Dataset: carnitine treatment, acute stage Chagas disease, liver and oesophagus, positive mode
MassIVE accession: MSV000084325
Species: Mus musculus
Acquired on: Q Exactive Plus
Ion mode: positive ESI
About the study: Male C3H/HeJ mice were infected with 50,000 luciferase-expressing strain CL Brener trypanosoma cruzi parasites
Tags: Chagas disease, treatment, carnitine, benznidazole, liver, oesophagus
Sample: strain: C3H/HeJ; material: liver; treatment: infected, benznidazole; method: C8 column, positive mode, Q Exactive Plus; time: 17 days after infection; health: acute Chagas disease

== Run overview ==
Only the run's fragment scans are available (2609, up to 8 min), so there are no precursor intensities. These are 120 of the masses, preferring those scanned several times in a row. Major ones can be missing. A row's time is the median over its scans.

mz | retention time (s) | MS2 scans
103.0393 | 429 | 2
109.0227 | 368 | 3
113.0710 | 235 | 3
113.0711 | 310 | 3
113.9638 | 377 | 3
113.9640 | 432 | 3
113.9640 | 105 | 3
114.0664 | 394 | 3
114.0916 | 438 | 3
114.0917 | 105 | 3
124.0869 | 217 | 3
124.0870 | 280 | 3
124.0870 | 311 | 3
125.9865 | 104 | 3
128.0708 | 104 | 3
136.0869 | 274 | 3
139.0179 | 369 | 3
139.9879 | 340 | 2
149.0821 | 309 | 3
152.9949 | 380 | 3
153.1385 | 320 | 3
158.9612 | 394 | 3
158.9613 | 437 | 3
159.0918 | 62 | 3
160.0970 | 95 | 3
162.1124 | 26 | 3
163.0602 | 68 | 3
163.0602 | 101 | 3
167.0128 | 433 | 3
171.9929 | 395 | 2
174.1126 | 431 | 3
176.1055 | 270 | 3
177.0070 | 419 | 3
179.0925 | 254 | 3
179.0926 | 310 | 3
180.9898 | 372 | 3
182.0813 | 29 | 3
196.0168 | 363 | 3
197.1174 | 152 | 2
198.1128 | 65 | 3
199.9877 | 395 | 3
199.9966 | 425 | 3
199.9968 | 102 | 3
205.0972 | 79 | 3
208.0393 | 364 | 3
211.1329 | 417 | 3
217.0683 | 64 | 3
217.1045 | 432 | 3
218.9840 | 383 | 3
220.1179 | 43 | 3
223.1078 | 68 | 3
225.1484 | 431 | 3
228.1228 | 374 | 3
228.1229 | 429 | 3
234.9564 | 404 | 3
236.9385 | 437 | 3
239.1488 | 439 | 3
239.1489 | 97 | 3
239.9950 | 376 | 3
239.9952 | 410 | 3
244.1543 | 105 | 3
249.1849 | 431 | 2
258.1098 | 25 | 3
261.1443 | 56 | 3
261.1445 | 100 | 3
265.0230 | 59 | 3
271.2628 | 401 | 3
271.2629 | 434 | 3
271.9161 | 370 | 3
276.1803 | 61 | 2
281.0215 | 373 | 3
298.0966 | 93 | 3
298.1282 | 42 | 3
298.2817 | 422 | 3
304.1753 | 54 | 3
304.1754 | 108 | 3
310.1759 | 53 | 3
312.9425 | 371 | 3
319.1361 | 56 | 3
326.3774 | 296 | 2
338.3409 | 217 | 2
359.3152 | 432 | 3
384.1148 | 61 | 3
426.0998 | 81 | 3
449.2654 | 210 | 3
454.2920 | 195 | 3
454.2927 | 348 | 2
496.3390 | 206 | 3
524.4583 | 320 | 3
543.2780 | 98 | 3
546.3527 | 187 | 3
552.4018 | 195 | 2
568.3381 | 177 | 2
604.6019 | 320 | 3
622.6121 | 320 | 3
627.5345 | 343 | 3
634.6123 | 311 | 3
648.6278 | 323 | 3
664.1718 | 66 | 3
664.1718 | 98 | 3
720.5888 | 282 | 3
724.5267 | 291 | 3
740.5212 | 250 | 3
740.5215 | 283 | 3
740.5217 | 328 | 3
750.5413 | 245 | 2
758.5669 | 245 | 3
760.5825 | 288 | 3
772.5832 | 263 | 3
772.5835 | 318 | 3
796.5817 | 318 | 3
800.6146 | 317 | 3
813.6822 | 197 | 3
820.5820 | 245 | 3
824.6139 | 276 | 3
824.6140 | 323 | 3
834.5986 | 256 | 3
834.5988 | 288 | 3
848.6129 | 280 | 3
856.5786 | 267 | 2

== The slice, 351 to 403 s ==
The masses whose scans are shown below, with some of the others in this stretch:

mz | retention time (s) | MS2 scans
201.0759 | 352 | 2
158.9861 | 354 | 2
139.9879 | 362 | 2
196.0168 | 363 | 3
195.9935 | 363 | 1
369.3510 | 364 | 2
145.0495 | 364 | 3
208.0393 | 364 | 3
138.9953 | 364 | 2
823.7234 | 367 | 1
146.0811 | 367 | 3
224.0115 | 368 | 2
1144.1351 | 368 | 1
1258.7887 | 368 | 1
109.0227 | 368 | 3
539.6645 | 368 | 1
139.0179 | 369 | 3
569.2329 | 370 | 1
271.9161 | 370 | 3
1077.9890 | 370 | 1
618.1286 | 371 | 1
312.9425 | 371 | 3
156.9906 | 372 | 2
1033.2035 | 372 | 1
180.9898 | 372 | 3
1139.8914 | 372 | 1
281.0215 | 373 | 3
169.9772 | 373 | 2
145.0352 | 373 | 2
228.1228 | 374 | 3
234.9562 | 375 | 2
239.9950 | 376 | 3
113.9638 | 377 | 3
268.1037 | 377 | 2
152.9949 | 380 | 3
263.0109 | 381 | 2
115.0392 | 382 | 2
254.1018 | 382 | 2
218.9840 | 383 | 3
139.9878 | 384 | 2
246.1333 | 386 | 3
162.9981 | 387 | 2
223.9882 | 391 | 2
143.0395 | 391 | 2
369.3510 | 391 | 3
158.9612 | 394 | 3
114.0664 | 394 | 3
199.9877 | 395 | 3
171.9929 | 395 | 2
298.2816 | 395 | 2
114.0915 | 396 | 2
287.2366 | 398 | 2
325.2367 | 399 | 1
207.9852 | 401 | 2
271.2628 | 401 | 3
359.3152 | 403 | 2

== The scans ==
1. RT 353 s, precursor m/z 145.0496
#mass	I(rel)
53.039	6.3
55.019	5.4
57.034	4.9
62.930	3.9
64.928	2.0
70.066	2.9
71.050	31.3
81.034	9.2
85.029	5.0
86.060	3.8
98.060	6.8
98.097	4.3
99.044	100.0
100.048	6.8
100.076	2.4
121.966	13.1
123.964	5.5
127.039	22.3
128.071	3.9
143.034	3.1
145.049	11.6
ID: The ion is C6H9O4+. (p = 1.00).
Annotated peaks: 145.049 = C6H9O4+ precursor | 127.039 = C6H7O3+ (H2O lost) | 99.044 = C5H7O2+ (CH2O2 lost) | 85.029 = C4H5O2+ (C2H4O2 lost) | 81.034 = C5H5O+ (CH2O2 + H2O lost) | 71.050 = C4H7O+ (C2H2O3 lost) | 57.034 = C3H5O+ (C3H4O3 lost) | 55.019 = C3H3O+ (C3H6O3 lost) | 53.039 = C4H5+ (C2H4O4 lost)

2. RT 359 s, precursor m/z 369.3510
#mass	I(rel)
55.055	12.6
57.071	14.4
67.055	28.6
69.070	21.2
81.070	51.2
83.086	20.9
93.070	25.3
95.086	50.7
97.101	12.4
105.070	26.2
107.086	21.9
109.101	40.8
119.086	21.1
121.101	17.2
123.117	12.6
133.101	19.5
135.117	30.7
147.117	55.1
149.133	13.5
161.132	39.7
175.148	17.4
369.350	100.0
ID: The ion is C27H45+. (p = 1.00). Likely class: Steroids and steroid derivatives.
Annotated peaks: 369.350 = C27H45+ precursor | 175.148 = C13H19+ | 161.132 = C12H17+ | 149.133 = C11H17+ | 147.117 = C11H15+ | 135.117 = C10H15+ | 133.101 = C10H13+ | 123.117 = C9H15+ | 121.101 = C9H13+ | 119.086 = C9H11+ | 109.101 = C8H13+ | 107.086 = C8H11+ | 105.070 = C8H9+ | 97.101 = C7H13+ | 95.086 = C7H11+ | 93.070 = C7H9+ | 83.086 = C6H11+ | 81.070 = C6H9+ | 69.070 = C5H9+ | 67.055 = C5H7+ | 57.071 = C4H9+ | 55.055 = C4H7+

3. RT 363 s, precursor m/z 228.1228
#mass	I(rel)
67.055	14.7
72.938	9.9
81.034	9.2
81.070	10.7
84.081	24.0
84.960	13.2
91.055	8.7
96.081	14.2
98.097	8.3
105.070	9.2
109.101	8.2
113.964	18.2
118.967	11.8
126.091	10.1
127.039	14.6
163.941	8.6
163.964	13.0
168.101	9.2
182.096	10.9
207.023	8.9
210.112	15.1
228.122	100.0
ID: The ion is C11H18NO4+. (p = 0.95).
Annotated peaks: 228.122 = C11H18NO4+ precursor | 210.112 = C11H16NO3+ (H2O lost) | 168.101 = C9H14NO2+ (C2H4O2 lost) | 127.039 = C6H7O3+ | 126.091 = C7H12NO+ | 109.101 = C8H13+ | 105.070 = C8H9+ | 98.097 = C6H12N+ | 96.081 = C6H10N+ | 91.055 = C7H7+ | 84.081 = C5H10N+ | 81.070 = C6H9+ | 81.034 = C5H5O+ | 67.055 = C5H7+

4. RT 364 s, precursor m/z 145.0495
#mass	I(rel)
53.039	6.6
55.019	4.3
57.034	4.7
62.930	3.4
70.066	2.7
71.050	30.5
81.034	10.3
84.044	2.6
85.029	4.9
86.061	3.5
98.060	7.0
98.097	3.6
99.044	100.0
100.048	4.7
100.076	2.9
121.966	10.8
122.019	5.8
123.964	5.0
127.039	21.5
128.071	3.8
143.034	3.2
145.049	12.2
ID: The ion is C6H9O4+. (p = 1.00).
Annotated peaks: 145.049 = C6H9O4+ precursor | 127.039 = C6H7O3+ (H2O lost) | 99.044 = C5H7O2+ (CH2O2 lost) | 85.029 = C4H5O2+ (C2H4O2 lost) | 81.034 = C5H5O+ (CH2O2 + H2O lost) | 71.050 = C4H7O+ (C2H2O3 lost) | 57.034 = C3H5O+ (C3H4O3 lost) | 55.019 = C3H3O+ (C3H6O3 lost) | 53.039 = C4H5+ (C2H4O4 lost)

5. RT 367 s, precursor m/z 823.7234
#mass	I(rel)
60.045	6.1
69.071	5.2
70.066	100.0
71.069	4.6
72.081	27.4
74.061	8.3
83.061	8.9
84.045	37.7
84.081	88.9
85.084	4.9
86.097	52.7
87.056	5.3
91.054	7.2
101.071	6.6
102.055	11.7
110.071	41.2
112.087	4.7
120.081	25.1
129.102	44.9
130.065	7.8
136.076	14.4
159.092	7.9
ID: Fragments with one fitting formula: 159.092 C10H11N2+, 130.065 C9H8N+, 120.081 C8H10N+, 110.071 C5H8N3+, 102.055 C4H8NO2+, 101.071 C4H9N2O+, 91.054 C7H7+, 87.056 C3H7N2O+, 86.097 C5H12N+, 84.081 C5H10N+, 84.045 C4H6NO+, 83.061 C4H7N2+, 74.061 C3H8NO+, 72.081 C4H10N+, 70.066 C4H8N+, 69.071 C5H9+, 60.045 C2H6NO+. Possible markers: 120.081 (phenylalanine immonium), 110.071 (histidine immonium), 86.097 (leucine or isoleucine immonium).

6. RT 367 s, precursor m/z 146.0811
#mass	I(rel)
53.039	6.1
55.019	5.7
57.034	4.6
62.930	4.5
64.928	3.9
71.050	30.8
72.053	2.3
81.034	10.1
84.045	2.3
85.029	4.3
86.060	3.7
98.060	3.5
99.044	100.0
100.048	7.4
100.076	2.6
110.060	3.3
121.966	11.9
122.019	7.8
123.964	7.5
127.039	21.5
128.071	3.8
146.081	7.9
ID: Best ion formula, uncertain: C6H12NO3+. (p = 0.76).
Annotated peaks: 146.081 = C6H12NO3+ precursor | 99.044 = C5H7O2+ (CH5NO lost) | 85.029 = C4H5O2+ (C2H7NO lost) | 81.034 = C5H5O+ | 71.050 = C4H7O+ (C2H5NO2 lost) | 57.034 = C3H5O+ (C3H7NO2 lost) | 55.019 = C3H3O+ (C3H9NO2 lost) | 53.039 = C4H5+ (C2H7NO3 lost)

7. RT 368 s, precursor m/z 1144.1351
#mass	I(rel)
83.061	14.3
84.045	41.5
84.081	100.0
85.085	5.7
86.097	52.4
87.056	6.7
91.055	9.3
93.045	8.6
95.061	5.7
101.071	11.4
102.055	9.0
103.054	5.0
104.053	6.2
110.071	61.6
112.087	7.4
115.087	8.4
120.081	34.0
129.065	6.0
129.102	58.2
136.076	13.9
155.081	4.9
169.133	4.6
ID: Fragments with one fitting formula: 129.065 C5H9N2O2+, 120.081 C8H10N+, 115.087 C5H11N2O+, 112.087 C5H10N3+, 110.071 C5H8N3+, 103.054 C8H7+, 102.055 C4H8NO2+, 101.071 C4H9N2O+, 95.061 C5H7N2+, 93.045 C5H5N2+, 91.055 C7H7+, 87.056 C3H7N2O+, 86.097 C5H12N+, 84.081 C5H10N+, 84.045 C4H6NO+, 83.061 C4H7N2+. Possible markers: 120.081 (phenylalanine immonium), 110.071 (histidine immonium), 86.097 (leucine or isoleucine immonium).

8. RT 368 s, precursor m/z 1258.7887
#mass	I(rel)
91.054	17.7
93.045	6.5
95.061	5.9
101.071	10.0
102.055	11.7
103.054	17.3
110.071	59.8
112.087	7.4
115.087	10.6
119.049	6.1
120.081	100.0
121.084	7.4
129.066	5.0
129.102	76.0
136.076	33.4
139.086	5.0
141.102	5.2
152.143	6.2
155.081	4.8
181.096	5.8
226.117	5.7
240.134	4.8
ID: Fragments with one fitting formula: 152.143 C10H18N+, 129.066 C5H9N2O2+, 120.081 C8H10N+, 115.087 C5H11N2O+, 112.087 C5H10N3+, 110.071 C5H8N3+, 103.054 C8H7+, 102.055 C4H8NO2+, 101.071 C4H9N2O+, 95.061 C5H7N2+, 93.045 C5H5N2+, 91.054 C7H7+. Possible markers: 120.081 (phenylalanine immonium), 110.071 (histidine immonium), 91.054 (benzyl or tropylium).

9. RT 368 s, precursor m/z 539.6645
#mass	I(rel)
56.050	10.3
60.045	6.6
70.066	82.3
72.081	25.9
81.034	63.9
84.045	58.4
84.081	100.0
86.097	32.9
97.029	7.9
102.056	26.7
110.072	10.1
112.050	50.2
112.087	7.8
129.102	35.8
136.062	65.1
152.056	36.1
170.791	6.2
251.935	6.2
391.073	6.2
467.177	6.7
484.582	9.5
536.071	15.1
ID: Fragments with one fitting formula: 112.087 C5H10N3+, 112.050 C4H6N3O+, 102.056 C4H8NO2+, 97.029 C5H5O2+, 86.097 C5H12N+, 84.081 C5H10N+, 84.045 C4H6NO+, 81.034 C5H5O+, 72.081 C4H10N+, 70.066 C4H8N+, 60.045 C2H6NO+, 56.050 C3H6N+. Possible markers: 86.097 (leucine or isoleucine immonium), 84.081 (lysine or pipecolate immonium), 84.045 (glutamate or glutamine fragment).

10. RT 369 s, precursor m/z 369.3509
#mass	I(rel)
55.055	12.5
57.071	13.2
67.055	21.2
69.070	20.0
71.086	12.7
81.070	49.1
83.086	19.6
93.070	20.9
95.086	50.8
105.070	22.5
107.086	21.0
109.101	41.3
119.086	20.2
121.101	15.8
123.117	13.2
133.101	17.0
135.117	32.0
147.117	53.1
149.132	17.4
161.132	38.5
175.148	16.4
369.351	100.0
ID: The ion is C27H45+. (p = 1.00). Likely class: Steroids and steroid derivatives.
Annotated peaks: 369.351 = C27H45+ precursor | 175.148 = C13H19+ | 161.132 = C12H17+ | 149.132 = C11H17+ | 147.117 = C11H15+ | 135.117 = C10H15+ | 133.101 = C10H13+ | 123.117 = C9H15+ | 121.101 = C9H13+ | 119.086 = C9H11+ | 109.101 = C8H13+ | 107.086 = C8H11+ | 105.070 = C8H9+ | 95.086 = C7H11+ | 93.070 = C7H9+ | 83.086 = C6H11+ | 81.070 = C6H9+ | 71.086 = C5H11+ | 69.070 = C5H9+ | 67.055 = C5H7+ | 57.071 = C4H9+ | 55.055 = C4H7+

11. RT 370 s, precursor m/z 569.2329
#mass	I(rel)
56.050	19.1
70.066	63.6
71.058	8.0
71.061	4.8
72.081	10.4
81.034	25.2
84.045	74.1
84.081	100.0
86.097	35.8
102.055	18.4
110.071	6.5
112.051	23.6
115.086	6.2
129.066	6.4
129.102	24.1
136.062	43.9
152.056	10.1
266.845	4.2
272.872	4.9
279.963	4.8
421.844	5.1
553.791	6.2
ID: Fragments with one fitting formula: 129.066 C5H9N2O2+, 115.086 C5H11N2O+, 112.051 C4H6N3O+, 110.071 C5H8N3+, 102.055 C4H8NO2+, 86.097 C5H12N+, 84.081 C5H10N+, 84.045 C4H6NO+, 81.034 C5H5O+, 72.081 C4H10N+, 70.066 C4H8N+, 56.050 C3H6N+. Possible markers: 86.097 (leucine or isoleucine immonium), 84.081 (lysine or pipecolate immonium), 84.045 (glutamate or glutamine fragment).

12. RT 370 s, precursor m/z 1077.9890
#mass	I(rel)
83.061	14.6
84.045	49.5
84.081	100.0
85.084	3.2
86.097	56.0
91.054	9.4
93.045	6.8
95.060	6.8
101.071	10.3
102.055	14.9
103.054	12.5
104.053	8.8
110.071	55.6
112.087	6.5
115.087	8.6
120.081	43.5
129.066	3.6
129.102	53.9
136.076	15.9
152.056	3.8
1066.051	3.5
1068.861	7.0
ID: Fragments with one fitting formula: 120.081 C8H10N+, 115.087 C5H11N2O+, 112.087 C5H10N3+, 110.071 C5H8N3+, 103.054 C8H7+, 102.055 C4H8NO2+, 101.071 C4H9N2O+, 95.060 C5H7N2+, 93.045 C5H5N2+, 91.054 C7H7+, 86.097 C5H12N+, 84.081 C5H10N+, 84.045 C4H6NO+, 83.061 C4H7N2+. Possible markers: 120.081 (phenylalanine immonium), 110.071 (histidine immonium), 86.097 (leucine or isoleucine immonium).

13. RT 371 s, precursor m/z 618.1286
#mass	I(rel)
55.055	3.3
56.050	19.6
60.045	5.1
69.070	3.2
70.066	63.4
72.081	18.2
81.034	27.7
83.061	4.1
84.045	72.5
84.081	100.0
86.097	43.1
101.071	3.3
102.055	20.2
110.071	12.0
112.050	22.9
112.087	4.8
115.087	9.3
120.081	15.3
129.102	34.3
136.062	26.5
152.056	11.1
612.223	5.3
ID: Fragments with one fitting formula: 120.081 C8H10N+, 115.087 C5H11N2O+, 112.050 C4H6N3O+, 110.071 C5H8N3+, 102.055 C4H8NO2+, 86.097 C5H12N+, 84.081 C5H10N+, 84.045 C4H6NO+, 81.034 C5H5O+, 72.081 C4H10N+, 70.066 C4H8N+, 60.045 C2H6NO+, 56.050 C3H6N+. Possible markers: 120.081 (phenylalanine immonium), 86.097 (leucine or isoleucine immonium), 84.081 (lysine or pipecolate immonium).

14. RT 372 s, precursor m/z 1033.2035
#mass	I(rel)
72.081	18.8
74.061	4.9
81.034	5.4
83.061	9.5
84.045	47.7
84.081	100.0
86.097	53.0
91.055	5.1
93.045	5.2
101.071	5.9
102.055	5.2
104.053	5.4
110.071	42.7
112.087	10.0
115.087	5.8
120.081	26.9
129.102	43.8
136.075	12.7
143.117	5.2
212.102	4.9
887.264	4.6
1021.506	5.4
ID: Fragments with one fitting formula: 120.081 C8H10N+, 115.087 C5H11N2O+, 112.087 C5H10N3+, 110.071 C5H8N3+, 102.055 C4H8NO2+, 101.071 C4H9N2O+, 93.045 C5H5N2+, 91.055 C7H7+, 86.097 C5H12N+, 84.081 C5H10N+, 84.045 C4H6NO+, 83.061 C4H7N2+, 81.034 C5H5O+, 72.081 C4H10N+. Possible markers: 120.081 (phenylalanine immonium), 110.071 (histidine immonium), 86.097 (leucine or isoleucine immonium).

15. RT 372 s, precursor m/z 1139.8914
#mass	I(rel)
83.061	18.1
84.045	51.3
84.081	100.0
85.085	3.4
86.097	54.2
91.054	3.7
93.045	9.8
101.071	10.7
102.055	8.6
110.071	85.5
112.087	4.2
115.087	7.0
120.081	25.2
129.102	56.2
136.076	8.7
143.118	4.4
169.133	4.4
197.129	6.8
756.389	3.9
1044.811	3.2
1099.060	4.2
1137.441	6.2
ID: Fragments with one fitting formula: 120.081 C8H10N+, 115.087 C5H11N2O+, 110.071 C5H8N3+, 102.055 C4H8NO2+, 101.071 C4H9N2O+, 93.045 C5H5N2+, 86.097 C5H12N+, 84.081 C5H10N+, 84.045 C4H6NO+, 83.061 C4H7N2+. Possible markers: 120.081 (phenylalanine immonium), 110.071 (histidine immonium), 86.097 (leucine or isoleucine immonium).

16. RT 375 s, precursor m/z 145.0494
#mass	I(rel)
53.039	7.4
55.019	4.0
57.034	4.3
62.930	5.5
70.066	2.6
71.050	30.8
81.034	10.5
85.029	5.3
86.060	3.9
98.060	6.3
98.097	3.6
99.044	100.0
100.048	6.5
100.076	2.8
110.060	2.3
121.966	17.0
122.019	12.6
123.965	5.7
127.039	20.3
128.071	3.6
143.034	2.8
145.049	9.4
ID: The ion is C6H9O4+. (p = 1.00).
Annotated peaks: 145.049 = C6H9O4+ precursor | 127.039 = C6H7O3+ (H2O lost) | 99.044 = C5H7O2+ (CH2O2 lost) | 85.029 = C4H5O2+ (C2H4O2 lost) | 81.034 = C5H5O+ (CH2O2 + H2O lost) | 71.050 = C4H7O+ (C2H2O3 lost) | 57.034 = C3H5O+ (C3H4O3 lost) | 53.039 = C4H5+ (C2H4O4 lost)

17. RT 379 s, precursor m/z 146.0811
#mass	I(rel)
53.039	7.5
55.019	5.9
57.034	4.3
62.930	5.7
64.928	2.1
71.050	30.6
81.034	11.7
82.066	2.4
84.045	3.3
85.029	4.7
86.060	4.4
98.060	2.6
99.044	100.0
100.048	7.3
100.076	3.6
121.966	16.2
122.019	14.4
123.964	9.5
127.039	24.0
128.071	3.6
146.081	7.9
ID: Best ion formula, uncertain: C6H12NO3+. (p = 0.76).
Annotated peaks: 146.081 = C6H12NO3+ precursor | 99.044 = C5H7O2+ (CH5NO lost) | 86.060 = C4H8NO+ (C2H4O2 lost) | 85.029 = C4H5O2+ (C2H7NO lost) | 81.034 = C5H5O+ | 71.050 = C4H7O+ (C2H5NO2 lost) | 57.034 = C3H5O+ (C3H7NO2 lost) | 55.019 = C3H3O+ (C3H9NO2 lost) | 53.039 = C4H5+ (C2H7NO3 lost)

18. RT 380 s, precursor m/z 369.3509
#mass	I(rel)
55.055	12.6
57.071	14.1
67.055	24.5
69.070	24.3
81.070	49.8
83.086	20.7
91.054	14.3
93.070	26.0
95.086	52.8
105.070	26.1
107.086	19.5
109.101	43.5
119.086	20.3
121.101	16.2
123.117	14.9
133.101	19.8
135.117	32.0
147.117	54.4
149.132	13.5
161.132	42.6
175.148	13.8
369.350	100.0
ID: The ion is C27H45+. (p = 1.00).
Annotated peaks: 369.350 = C27H45+ precursor | 175.148 = C13H19+ | 161.132 = C12H17+ | 149.132 = C11H17+ | 147.117 = C11H15+ | 135.117 = C10H15+ | 133.101 = C10H13+ | 123.117 = C9H15+ | 121.101 = C9H13+ | 119.086 = C9H11+ | 109.101 = C8H13+ | 107.086 = C8H11+ | 105.070 = C8H9+ | 95.086 = C7H11+ | 93.070 = C7H9+ | 91.054 = C7H7+ | 83.086 = C6H11+ | 81.070 = C6H9+ | 69.070 = C5H9+ | 67.055 = C5H7+ | 57.071 = C4H9+ | 55.055 = C4H7+

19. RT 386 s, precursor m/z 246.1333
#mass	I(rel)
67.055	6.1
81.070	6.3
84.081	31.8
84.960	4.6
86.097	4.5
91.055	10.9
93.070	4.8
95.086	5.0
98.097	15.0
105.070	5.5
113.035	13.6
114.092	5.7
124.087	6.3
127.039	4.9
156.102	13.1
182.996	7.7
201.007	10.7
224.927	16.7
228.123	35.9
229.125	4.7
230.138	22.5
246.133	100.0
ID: Best ion formula, uncertain: C11H20NO5+. This ion alone may not settle the call. (p = 0.85).
Annotated peaks: 246.133 = C11H20NO5+ precursor | 228.123 = C11H18NO4+ (H2O lost) | 156.102 = C8H14NO2+ (C3H6O3 lost) | 127.039 = C6H7O3+ | 114.092 = C6H12NO+ | 105.070 = C8H9+ | 98.097 = C6H12N+ | 95.086 = C7H11+ | 93.070 = C7H9+ | 91.055 = C7H7+ | 86.097 = C5H12N+ | 84.081 = C5H10N+ | 81.070 = C6H9+ | 67.055 = C5H7+

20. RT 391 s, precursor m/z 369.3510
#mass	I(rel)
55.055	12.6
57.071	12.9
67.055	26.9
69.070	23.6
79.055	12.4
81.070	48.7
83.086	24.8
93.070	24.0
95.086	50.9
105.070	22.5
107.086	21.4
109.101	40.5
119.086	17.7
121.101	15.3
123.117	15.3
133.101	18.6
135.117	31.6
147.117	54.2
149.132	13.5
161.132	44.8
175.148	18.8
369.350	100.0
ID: The ion is C27H45+. (p = 1.00). Likely class: Steroids and steroid derivatives.
Annotated peaks: 369.350 = C27H45+ precursor | 175.148 = C13H19+ | 161.132 = C12H17+ | 149.132 = C11H17+ | 147.117 = C11H15+ | 135.117 = C10H15+ | 133.101 = C10H13+ | 123.117 = C9H15+ | 121.101 = C9H13+ | 119.086 = C9H11+ | 109.101 = C8H13+ | 107.086 = C8H11+ | 105.070 = C8H9+ | 95.086 = C7H11+ | 93.070 = C7H9+ | 83.086 = C6H11+ | 81.070 = C6H9+ | 79.055 = C6H7+ | 69.070 = C5H9+ | 67.055 = C5H7+ | 57.071 = C4H9+ | 55.055 = C4H7+

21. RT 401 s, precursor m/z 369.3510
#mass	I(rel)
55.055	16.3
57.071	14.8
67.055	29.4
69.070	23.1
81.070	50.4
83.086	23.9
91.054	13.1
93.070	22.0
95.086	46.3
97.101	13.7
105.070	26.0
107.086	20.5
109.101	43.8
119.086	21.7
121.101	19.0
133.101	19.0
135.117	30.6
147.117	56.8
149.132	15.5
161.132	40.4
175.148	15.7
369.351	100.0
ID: The ion is C27H45+. (p = 1.00).
Annotated peaks: 369.351 = C27H45+ precursor | 175.148 = C13H19+ | 161.132 = C12H17+ | 149.132 = C11H17+ | 147.117 = C11H15+ | 135.117 = C10H15+ | 133.101 = C10H13+ | 121.101 = C9H13+ | 119.086 = C9H11+ | 109.101 = C8H13+ | 107.086 = C8H11+ | 105.070 = C8H9+ | 97.101 = C7H13+ | 95.086 = C7H11+ | 93.070 = C7H9+ | 91.054 = C7H7+ | 83.086 = C6H11+ | 81.070 = C6H9+ | 69.070 = C5H9+ | 67.055 = C5H7+ | 57.071 = C4H9+ | 55.055 = C4H7+

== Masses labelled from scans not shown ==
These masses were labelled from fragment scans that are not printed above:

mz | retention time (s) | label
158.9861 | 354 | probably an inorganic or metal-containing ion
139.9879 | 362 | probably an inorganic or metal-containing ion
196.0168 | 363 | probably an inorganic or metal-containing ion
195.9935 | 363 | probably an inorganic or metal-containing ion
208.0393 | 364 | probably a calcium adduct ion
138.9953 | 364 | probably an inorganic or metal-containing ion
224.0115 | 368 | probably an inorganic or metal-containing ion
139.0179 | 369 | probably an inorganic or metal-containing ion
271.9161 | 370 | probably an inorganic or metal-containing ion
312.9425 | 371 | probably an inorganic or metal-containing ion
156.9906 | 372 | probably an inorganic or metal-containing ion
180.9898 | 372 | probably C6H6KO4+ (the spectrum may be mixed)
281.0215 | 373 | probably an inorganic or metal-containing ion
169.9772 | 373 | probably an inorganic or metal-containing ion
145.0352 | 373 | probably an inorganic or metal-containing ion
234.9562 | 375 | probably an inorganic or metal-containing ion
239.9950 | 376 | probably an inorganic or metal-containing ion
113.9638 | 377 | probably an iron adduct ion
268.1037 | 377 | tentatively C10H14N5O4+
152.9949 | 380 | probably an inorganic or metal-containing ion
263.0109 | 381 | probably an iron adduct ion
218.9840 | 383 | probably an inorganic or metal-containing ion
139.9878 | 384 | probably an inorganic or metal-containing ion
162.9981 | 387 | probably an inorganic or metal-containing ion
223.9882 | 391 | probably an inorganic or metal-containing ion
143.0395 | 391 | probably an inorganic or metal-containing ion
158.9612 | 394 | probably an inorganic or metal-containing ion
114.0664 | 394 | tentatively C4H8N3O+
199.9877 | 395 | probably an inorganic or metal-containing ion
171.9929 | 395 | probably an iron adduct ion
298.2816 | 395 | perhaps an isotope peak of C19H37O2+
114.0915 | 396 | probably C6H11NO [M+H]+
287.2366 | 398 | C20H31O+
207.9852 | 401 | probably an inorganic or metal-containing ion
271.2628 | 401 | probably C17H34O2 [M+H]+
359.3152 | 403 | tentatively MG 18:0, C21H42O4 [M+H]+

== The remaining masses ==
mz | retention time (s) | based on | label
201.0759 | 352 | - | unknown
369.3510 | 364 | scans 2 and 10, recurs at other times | C27H45+ (perhaps background, or a peak's tail)
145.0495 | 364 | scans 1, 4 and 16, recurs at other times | C6H9O4+ (perhaps background, or a peak's tail)
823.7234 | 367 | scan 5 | unknown
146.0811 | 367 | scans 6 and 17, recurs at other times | tentatively C6H12NO3+ (perhaps background, or a peak's tail)
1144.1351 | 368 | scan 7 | unknown
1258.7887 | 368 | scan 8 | unknown
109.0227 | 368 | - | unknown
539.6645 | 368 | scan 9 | unknown
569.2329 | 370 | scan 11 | unknown
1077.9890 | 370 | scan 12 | unknown
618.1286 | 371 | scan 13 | unknown
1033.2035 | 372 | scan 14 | unknown
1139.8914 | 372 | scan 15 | unknown
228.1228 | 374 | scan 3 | C11H18NO4+
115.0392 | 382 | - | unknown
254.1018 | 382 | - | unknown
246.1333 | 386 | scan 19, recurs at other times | tentatively C11H20NO5+ (perhaps background, or a peak's tail)
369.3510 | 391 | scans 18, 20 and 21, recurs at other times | C27H45+ (perhaps background, or a peak's tail)
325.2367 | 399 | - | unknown